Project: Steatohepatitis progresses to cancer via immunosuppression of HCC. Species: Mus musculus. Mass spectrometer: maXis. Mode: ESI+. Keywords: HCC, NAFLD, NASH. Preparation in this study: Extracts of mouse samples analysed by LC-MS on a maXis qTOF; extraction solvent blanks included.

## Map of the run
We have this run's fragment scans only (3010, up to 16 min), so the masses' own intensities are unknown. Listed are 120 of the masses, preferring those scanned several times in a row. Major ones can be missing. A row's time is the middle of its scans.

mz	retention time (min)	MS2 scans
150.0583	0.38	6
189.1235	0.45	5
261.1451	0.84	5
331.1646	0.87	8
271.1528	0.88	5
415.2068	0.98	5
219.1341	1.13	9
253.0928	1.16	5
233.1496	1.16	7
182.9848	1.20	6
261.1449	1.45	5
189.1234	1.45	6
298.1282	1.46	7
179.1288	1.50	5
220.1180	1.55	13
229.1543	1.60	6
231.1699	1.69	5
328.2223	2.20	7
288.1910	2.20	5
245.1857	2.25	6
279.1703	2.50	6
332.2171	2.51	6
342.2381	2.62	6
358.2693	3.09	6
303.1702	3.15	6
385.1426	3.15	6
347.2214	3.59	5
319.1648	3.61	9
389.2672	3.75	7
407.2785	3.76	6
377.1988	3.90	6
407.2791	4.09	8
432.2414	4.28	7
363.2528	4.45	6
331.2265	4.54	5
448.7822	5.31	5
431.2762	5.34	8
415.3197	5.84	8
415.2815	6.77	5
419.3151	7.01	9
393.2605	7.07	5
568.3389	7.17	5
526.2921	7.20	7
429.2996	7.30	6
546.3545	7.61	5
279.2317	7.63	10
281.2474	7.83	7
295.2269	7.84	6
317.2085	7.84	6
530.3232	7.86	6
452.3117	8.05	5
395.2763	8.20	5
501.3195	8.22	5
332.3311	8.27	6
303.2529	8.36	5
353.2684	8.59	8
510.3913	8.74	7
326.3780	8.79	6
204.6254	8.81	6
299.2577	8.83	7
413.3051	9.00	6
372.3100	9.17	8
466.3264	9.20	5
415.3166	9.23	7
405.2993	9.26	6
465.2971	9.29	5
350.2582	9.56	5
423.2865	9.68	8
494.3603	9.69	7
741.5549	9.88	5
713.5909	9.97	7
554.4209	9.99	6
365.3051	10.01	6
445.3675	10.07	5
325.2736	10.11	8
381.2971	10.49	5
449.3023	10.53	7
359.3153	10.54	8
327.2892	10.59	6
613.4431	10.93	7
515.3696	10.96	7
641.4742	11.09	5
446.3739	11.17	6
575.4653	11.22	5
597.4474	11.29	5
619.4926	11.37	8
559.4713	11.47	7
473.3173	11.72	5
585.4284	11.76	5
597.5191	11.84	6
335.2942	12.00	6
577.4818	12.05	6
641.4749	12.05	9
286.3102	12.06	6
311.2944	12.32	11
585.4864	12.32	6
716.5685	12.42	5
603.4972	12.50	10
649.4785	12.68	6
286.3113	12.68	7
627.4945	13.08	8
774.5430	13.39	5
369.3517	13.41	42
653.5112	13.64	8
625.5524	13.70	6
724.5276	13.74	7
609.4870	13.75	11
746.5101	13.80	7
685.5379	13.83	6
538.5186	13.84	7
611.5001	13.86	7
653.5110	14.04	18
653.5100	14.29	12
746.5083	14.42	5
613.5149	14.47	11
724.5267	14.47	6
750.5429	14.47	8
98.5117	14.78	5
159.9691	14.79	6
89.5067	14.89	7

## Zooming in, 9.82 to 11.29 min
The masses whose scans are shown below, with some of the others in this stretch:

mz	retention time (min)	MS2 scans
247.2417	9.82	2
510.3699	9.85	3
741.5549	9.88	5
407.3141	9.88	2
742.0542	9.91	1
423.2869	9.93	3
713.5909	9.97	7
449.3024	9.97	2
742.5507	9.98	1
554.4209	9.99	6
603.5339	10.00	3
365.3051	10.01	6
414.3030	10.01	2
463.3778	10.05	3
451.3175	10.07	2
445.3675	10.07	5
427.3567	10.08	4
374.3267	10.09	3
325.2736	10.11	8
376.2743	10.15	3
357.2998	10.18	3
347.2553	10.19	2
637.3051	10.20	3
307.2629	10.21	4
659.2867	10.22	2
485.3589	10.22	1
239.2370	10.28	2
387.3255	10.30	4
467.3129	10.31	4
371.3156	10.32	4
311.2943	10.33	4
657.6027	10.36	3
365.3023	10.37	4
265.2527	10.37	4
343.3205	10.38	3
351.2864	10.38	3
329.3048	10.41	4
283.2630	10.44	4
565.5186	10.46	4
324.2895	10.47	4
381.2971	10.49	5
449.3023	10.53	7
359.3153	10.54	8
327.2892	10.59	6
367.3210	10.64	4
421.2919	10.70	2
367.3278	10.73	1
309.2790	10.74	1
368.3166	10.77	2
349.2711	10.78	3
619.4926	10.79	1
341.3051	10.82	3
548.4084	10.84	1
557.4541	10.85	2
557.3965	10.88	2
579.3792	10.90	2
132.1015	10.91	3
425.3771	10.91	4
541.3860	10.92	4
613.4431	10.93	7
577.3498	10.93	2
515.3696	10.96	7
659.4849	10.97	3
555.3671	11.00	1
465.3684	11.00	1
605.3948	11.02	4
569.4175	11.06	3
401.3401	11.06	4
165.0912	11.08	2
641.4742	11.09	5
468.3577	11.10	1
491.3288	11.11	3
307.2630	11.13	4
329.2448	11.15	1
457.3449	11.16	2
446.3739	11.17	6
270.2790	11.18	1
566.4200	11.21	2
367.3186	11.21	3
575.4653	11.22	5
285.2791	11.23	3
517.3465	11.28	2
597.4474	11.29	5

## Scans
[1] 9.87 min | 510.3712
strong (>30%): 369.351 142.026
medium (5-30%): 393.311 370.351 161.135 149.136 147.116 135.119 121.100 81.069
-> [M+H]+ of C29H52NO4P; a weak lead is CC(C)CCCC(C)C1CCC2C3CC=C4CC(OP(=O)(O)OCCN)CCC4(C)C3CCC12C or something close to it. A better scan would help confirm this. Estimated probability 0.54.
Assigned peaks: 81.069 = C6H9+ | 142.026 = C2H9NO4P+ | 147.116 = C11H15+ | 369.351 = C27H45+ loss of C2H8NO4P | 393.311 = C21H46O4P+ loss of C8H7N

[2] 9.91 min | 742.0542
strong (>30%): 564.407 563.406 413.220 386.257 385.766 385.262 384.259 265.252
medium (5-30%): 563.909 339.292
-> Unassigned.

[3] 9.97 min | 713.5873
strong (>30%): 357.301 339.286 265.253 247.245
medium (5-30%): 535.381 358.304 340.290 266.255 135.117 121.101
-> Fragments with one fitting formula: 135.117 C10H15+, 121.101 C9H13+.

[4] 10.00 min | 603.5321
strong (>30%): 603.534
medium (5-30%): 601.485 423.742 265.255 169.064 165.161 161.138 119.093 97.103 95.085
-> Fragments with one fitting formula: 95.085 C7H11+.

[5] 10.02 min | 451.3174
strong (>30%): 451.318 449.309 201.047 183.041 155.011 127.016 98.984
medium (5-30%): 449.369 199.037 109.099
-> C23H48O6P+; most likely C23H47O6P as [M+H]+. No structure assigned. Estimated probability 0.77.
Assigned peaks: 98.984 = H4O4P+ | 127.016 = C2H8O4P+ | 155.011 = C3H8O5P+ | 183.041 = C5H12O5P+ | 199.037 = C5H12O6P+ | 451.318 = C23H48O6P+ precursor
Candidates for C23H47O6P [M+H]+, with the chance of each: CCCCCCCCC=CCCCCCCCCOCC(O)COP(=O)(O)OCC (in silico): 0.15 | something else: 0.85

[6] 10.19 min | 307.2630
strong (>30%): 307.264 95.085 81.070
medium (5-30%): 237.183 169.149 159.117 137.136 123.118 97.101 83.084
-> Ion formula C20H35O2+; adduct and structure open. Estimated probability 1.00.
Assigned peaks: 81.070 = C6H9+ | 83.084 = C6H11+ | 95.085 = C7H11+ | 97.101 = C7H13+ | 123.118 = C9H15+ loss of C11H20O2 | 159.117 = C12H15+ | 307.264 = C20H35O2+ precursor

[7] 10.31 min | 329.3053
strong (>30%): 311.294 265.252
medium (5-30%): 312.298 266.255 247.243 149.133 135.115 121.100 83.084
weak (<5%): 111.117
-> C20H41O3+; most likely C20H40O3 as [M+H]+. No structure assigned. Estimated probability 0.99. Class: Fatty Acyls.
Assigned peaks: 111.117 = C8H15+ | 149.133 = C11H17+ | 265.252 = C18H33O+ | 311.294 = C20H39O2+ loss of H2O
Candidates for C20H40O3 [M+H]+, with the chance of each: ethyl 12-hydroxyoctadecanoate, CCCCCCC(O)CCCCCCCCCCC(=O)OCC: 0.09 | ethyl 10-hydroxyoctadecanoate, CCCCCCCCC(O)CCCCCCCCC(=O)OCC: 0.07 | ethyl 9-hydroxyoctadecanoate, CCCCCCCCCC(O)CCCCCCCC(=O)OCC: 0.06 | something else: 0.78

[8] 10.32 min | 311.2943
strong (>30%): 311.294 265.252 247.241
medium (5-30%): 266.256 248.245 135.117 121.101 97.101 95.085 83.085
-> C20H39O2+; most likely C20H38O2 as [M+H]+. No structure assigned. Estimated probability 0.98. Class: Fatty Acyls.
Assigned peaks: 83.085 = C6H11+ | 95.085 = C7H11+ | 97.101 = C7H13+ | 121.101 = C9H13+ | 135.117 = C10H15+ | 247.241 = C18H31+ | 265.252 = C18H33O+ loss of C2H6O | 311.294 = C20H39O2+ precursor

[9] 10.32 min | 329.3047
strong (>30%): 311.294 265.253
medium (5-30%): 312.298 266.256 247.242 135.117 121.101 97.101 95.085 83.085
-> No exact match. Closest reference: Methyl 12-hydroxyoctadecanoate, CCCCCCC(O)CCCCCCCCCCC(=O)OC ([M+H]+ 315.2894), shifted by +14.0157 (+CH2). Formula C20H40O3, [M+H]+. Probably one more CH2 (methylated form or homolog); the site is not known. The link is tentative.
Assigned peaks: 83.085 = C6H11+ | 95.085 = C7H11+ | 97.101 = C7H13+ | 121.101 = C9H13+ | 135.117 = C10H15+ | 247.242 = C18H31+ | 265.253 = C18H33O+ | 311.294 = C20H39O2+ loss of H2O

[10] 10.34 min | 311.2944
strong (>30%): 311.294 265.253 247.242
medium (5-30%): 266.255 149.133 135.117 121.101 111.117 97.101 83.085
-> C20H39O2+; most likely C20H38O2 as [M+H]+. No structure assigned. Estimated probability 0.98. Class: Fatty Acyls.
Assigned peaks: 83.085 = C6H11+ | 97.101 = C7H13+ | 111.117 = C8H15+ | 121.101 = C9H13+ | 135.117 = C10H15+ | 149.133 = C11H17+ | 247.242 = C18H31+ | 265.253 = C18H33O+ loss of C2H6O | 311.294 = C20H39O2+ precursor

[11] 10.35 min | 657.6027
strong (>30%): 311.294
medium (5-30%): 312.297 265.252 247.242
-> Comes out with scan 7, and the two masses fit one molecule, C20H40O3, as [M+H]+ there and [2M+H]+ here. The ion is then C40H81O6+.
Assigned peaks: 247.242 = C18H31+ | 265.252 = C18H33O+ | 311.294 = C20H39O2+

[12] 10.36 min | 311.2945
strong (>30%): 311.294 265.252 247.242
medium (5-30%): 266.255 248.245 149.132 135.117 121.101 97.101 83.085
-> C20H39O2+; most likely C20H38O2 as [M+H]+. No structure assigned. Estimated probability 0.98. Class: Fatty Acyls.
Assigned peaks: 83.085 = C6H11+ | 97.101 = C7H13+ | 121.101 = C9H13+ | 135.117 = C10H15+ | 149.132 = C11H17+ | 247.242 = C18H31+ | 265.252 = C18H33O+ loss of C2H6O | 311.294 = C20H39O2+ precursor

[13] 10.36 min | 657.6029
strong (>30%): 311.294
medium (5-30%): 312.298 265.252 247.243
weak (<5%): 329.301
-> Elutes with scan 7, and together they fit one molecule, C20H40O3, as [M+H]+ there and [2M+H]+ here. So this ion is probably C40H81O6+.
Assigned peaks: 265.252 = C18H33O+ | 311.294 = C20H39O2+

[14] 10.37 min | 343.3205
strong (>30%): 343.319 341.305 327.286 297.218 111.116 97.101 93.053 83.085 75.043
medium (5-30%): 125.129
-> Ion formula C21H43O3+; adduct and structure open. Estimated probability 0.99.
Assigned peaks: 75.043 = C3H7O2+ | 83.085 = C6H11+ | 97.101 = C7H13+ | 111.116 = C8H15+ | 343.319 = C21H43O3+ precursor

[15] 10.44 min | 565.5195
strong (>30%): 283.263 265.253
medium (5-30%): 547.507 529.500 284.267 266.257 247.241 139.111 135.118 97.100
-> Ion formula C36H69O4+; adduct and structure open. Estimated probability 1.00.
Assigned peaks: 139.111 = C9H15O+ | 247.241 = C18H31+ | 265.253 = C18H33O+ | 283.263 = C18H35O2+ | 547.507 = C36H67O3+ loss of H2O

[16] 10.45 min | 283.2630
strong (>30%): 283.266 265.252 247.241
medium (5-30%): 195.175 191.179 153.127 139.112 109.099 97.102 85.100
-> Ion formula C18H35O2+; adduct and structure open. Estimated probability 1.00.
Assigned peaks: 85.100 = C6H13+ loss of C12H22O2 | 97.102 = C7H13+ loss of C11H22O2 | 139.112 = C9H15O+ loss of C9H20O | 153.127 = C10H17O+ loss of C8H18O | 247.241 = C18H31+ loss of 2 H2O | 265.252 = C18H33O+ loss of H2O | 283.266 = C18H35O2+ precursor

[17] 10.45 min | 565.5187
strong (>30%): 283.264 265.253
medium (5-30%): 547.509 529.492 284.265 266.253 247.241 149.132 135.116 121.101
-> Ion formula C36H69O4+; adduct and structure open. Estimated probability 1.00.
Assigned peaks: 121.101 = C9H13+ | 135.116 = C10H15+ | 149.132 = C11H17+ | 247.241 = C18H31+ | 265.253 = C18H33O+ | 283.264 = C18H35O2+ | 547.509 = C36H67O3+ loss of H2O

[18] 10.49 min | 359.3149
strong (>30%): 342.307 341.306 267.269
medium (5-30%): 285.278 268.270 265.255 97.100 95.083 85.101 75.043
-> A weak lead: MG 18:0, C21H42O4, [M+H]+. A better scan would help confirm this. Estimated probability 0.51.
Assigned peaks: 85.101 = C6H13+ | 267.269 = C18H35O+ loss of C3H8O3 | 285.278 = C18H37O2+ loss of C3H6O2 | 341.306 = C21H41O3+ loss of H2O

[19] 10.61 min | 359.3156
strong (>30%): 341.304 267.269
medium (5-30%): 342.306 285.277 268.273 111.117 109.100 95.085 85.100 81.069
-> Tentative: MG 18:0 (C21H42O4, [M+H]+). Class: monoacylglycerol.
Assigned peaks: 81.069 = C6H9+ | 95.085 = C7H11+ | 111.117 = C8H15+ | 267.269 = C18H35O+ loss of C3H8O3 | 341.304 = C21H41O3+ loss of H2O

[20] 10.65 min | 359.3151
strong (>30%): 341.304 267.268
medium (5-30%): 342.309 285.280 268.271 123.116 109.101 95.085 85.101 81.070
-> Ion formula C21H43O4+; adduct and structure open. Estimated probability 1.00.
Assigned peaks: 81.070 = C6H9+ | 85.101 = C6H13+ | 95.085 = C7H11+ | 109.101 = C8H13+ | 123.116 = C9H15+ | 267.268 = C18H35O+ loss of C3H8O3 | 285.280 = C18H37O2+ loss of C3H6O2 | 341.304 = C21H41O3+ loss of H2O

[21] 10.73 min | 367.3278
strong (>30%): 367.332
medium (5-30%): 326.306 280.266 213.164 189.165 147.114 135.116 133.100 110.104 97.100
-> Fragments with one fitting formula: 135.116 C10H15+.

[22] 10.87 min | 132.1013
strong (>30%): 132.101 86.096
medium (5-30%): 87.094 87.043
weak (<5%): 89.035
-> C6H14NO2+; most likely C6H13NO2 as [M+H]+. No structure assigned. Estimated probability 0.97. Class: Carboxylic acids and derivatives.
Assigned peaks: 86.096 = C5H12N+ loss of CH2O2 | 132.101 = C6H14NO2+ precursor
Candidates for C6H13NO2 [M+H]+, with the chance of each: 2-(propylamino)propanoic acid, CCCNC(C)C(=O)O: 0.07 | Leucine, CC(C)CC(N)C(=O)O: 0.07 | something else: 0.86

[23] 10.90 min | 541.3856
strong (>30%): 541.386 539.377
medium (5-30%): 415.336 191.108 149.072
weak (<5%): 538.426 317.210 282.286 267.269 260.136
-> Unknown.

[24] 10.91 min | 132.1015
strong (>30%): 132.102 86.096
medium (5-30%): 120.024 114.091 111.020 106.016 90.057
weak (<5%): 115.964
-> [M+H]+ of C6H13NO2; a weak lead is Leucine, CC(C)CC(N)C(=O)O or something close to it. Estimated probability 0.62.
Assigned peaks: 86.096 = C5H12N+ loss of CH2O2 | 114.091 = C6H12NO+ loss of H2O | 132.102 = C6H14NO2+ precursor

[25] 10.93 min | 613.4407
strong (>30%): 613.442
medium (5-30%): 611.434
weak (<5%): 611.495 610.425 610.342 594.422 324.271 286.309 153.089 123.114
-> Not annotated.

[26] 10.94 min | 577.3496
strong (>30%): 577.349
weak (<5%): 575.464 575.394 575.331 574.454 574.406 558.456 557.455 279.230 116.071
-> Tentative composition C34H50NaO6+. This ion alone may not settle the call.

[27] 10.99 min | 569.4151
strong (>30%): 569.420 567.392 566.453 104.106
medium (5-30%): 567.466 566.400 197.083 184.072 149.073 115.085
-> Not annotated.

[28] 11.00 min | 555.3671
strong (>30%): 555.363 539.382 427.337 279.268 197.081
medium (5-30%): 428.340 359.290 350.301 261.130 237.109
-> Tentative composition C34H51O6+. A better scan would help confirm this. Estimated probability 0.80.
Assigned peaks: 197.081 = C10H13O4+ | 279.268 = C19H35O+ | 427.337 = C32H43+ | 555.363 = C34H51O6+ precursor

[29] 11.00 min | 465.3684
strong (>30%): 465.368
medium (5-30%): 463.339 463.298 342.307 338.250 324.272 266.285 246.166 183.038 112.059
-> Tentative composition C30H50NaO2+. This ion alone may not settle the call.

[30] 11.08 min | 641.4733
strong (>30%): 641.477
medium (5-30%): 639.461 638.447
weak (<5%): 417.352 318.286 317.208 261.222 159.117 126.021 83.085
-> Tentative composition C38H66NaO6+. This ion alone may not settle the call.

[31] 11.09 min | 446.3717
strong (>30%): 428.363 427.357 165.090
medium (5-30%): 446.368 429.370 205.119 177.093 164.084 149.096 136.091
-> Tentative composition C29H49O3+. The selected precursor is its M+1 isotope peak. Estimated probability 0.63.

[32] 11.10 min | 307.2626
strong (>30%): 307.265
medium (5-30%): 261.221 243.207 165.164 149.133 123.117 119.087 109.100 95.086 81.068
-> Neutral losses: C2H6O to 261.221. Fragments with one fitting formula: 165.164 C12H21+, 123.117 C9H15+.

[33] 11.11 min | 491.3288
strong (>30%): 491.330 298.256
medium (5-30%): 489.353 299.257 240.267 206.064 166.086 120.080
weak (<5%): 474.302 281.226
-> Fragments with one fitting formula: 120.080 C8H10N+. Possible markers: 120.080 (phenylalanine immonium). Formula candidates: C28H47N2O3S+ 0.21.

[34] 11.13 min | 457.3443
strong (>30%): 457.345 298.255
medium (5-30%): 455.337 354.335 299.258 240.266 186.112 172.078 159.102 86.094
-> C25H49N2O3S+; most likely C25H48N2O3S as [M+H]+. No structure assigned. Estimated probability 0.87. Class: Carboxylic acids and derivatives. A better scan would help confirm this.
Assigned peaks: 172.078 = C8H14NOS+ | 186.112 = C9H16NO3+ | 298.255 = C18H36NS+ loss of C7H13NO3 | 354.335 = C22H44NO2+ loss of C3H5NOS | 457.345 = C25H49N2O3S+ precursor

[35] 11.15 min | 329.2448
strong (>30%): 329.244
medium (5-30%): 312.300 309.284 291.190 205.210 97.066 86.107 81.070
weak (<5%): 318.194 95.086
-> Tentative composition C20H34NaO2+.

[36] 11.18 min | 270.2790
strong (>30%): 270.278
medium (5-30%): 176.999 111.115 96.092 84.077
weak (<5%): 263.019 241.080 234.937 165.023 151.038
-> Ion formula C17H36NO+; adduct and structure open. A better scan would help confirm this.

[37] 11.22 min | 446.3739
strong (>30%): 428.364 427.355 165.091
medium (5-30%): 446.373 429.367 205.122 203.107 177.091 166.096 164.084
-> Best formula C27H47N3O2 as [M+H]+; not identified further.
Assigned peaks: 165.091 = C10H13O2+ | 177.091 = C11H13O2+ | 203.107 = C13H15O2+ | 205.122 = C13H17O2+ | 427.355 = C27H45N3O+• | 428.364 = C27H46N3O+ loss of H2O | 446.373 = C27H48N3O2+ precursor

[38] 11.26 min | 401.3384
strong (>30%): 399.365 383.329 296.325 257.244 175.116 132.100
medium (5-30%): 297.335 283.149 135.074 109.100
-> Fragments with one fitting formula: 109.100 C8H13+.

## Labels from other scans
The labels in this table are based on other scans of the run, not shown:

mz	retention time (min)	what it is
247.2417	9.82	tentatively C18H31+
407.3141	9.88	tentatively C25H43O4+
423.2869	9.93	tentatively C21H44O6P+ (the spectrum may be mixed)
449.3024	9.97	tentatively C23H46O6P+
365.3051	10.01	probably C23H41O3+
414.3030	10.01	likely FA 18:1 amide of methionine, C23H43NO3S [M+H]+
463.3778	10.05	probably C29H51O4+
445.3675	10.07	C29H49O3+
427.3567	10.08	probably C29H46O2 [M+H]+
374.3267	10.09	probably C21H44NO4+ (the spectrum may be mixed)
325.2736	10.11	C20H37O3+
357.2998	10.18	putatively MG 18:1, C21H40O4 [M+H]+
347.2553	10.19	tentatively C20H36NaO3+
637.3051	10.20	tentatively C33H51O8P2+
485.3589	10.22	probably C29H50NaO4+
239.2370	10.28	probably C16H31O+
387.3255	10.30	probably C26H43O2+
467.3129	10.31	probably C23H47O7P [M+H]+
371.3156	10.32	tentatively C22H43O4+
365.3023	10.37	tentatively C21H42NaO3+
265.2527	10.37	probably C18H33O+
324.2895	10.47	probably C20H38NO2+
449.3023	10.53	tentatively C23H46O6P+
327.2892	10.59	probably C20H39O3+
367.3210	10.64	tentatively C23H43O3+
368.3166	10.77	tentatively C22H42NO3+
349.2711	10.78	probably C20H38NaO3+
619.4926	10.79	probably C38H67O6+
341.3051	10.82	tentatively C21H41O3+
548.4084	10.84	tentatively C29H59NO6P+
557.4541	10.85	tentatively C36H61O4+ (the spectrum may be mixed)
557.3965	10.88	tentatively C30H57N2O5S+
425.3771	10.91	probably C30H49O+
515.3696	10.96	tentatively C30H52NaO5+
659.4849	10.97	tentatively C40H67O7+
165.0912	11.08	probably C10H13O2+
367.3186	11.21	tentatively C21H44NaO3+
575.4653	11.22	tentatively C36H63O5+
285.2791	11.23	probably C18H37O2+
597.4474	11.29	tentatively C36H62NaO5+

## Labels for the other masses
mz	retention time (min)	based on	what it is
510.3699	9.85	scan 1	tentatively CC(C)CCCC(C)C1CCC2C3CC=C4CC(OP(=O)(O)OCCN)CCC4(C)C3CCC12C or an isomer, C29H52NO4P [M+H]+
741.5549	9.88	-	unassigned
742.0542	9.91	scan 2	unassigned
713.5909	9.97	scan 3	unassigned
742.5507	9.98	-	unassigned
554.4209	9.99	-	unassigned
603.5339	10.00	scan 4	unassigned
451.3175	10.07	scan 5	probably C23H47O6P [M+H]+
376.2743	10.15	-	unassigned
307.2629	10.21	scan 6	C20H35O2+
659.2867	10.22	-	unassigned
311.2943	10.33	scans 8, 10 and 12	probably C20H38O2 [M+H]+
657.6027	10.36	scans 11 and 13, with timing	probably [2M+H]+ of the molecule that gives 329.3048 (C20H40O3)
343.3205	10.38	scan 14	C21H43O3+
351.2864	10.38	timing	probably [M+Na]+ of the molecule that gives 329.3048 (C20H40O3)
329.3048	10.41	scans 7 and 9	probably C20H40O3 [M+H]+
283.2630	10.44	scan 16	C18H35O2+
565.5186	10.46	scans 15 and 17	C36H69O4+
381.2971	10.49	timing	probably [M+Na]+ of the molecule that gives 359.3153 (tentatively MG 18:0)
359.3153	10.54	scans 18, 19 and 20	tentatively MG 18:0, C21H42O4 [M+H]+
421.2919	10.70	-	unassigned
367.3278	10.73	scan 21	unassigned
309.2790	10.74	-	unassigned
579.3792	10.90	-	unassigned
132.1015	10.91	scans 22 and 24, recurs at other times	tentatively Leucine or an isomer, C6H13NO2 [M+H]+ (perhaps background, or a peak's tail)
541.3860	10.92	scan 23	unassigned
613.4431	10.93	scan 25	unassigned
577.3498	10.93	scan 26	tentatively C34H50NaO6+
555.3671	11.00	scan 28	tentatively C34H51O6+
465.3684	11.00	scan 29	tentatively C30H50NaO2+
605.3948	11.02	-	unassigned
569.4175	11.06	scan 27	unassigned
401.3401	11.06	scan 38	unassigned
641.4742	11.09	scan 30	tentatively C38H66NaO6+
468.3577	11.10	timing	probably [M+Na]+ of the molecule that gives 446.3739 (C27H47N3O2)
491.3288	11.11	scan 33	unassigned
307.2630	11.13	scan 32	unassigned
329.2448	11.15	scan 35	tentatively C20H34NaO2+
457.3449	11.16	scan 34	probably C25H48N2O3S [M+H]+
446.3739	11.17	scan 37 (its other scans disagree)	probably C27H47N3O2 [M+H]+
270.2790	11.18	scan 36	probably C17H36NO+
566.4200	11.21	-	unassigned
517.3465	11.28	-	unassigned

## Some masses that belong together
- At 10.41 min, 3 masses probably come from one molecule, C20H40O3: 329.3048 [M+H]+, 351.2864 [M+Na]+ and 657.6027 [2M+H]+.
- At 10.54 min, 2 masses probably come from one molecule, tentatively MG 18:0 (C21H42O4): 359.3153 [M+H]+ and 381.2971 [M+Na]+.
- At 11.17 min, 2 masses probably come from one molecule, C27H47N3O2: 446.3739 [M+H]+ and 468.3577 [M+Na]+.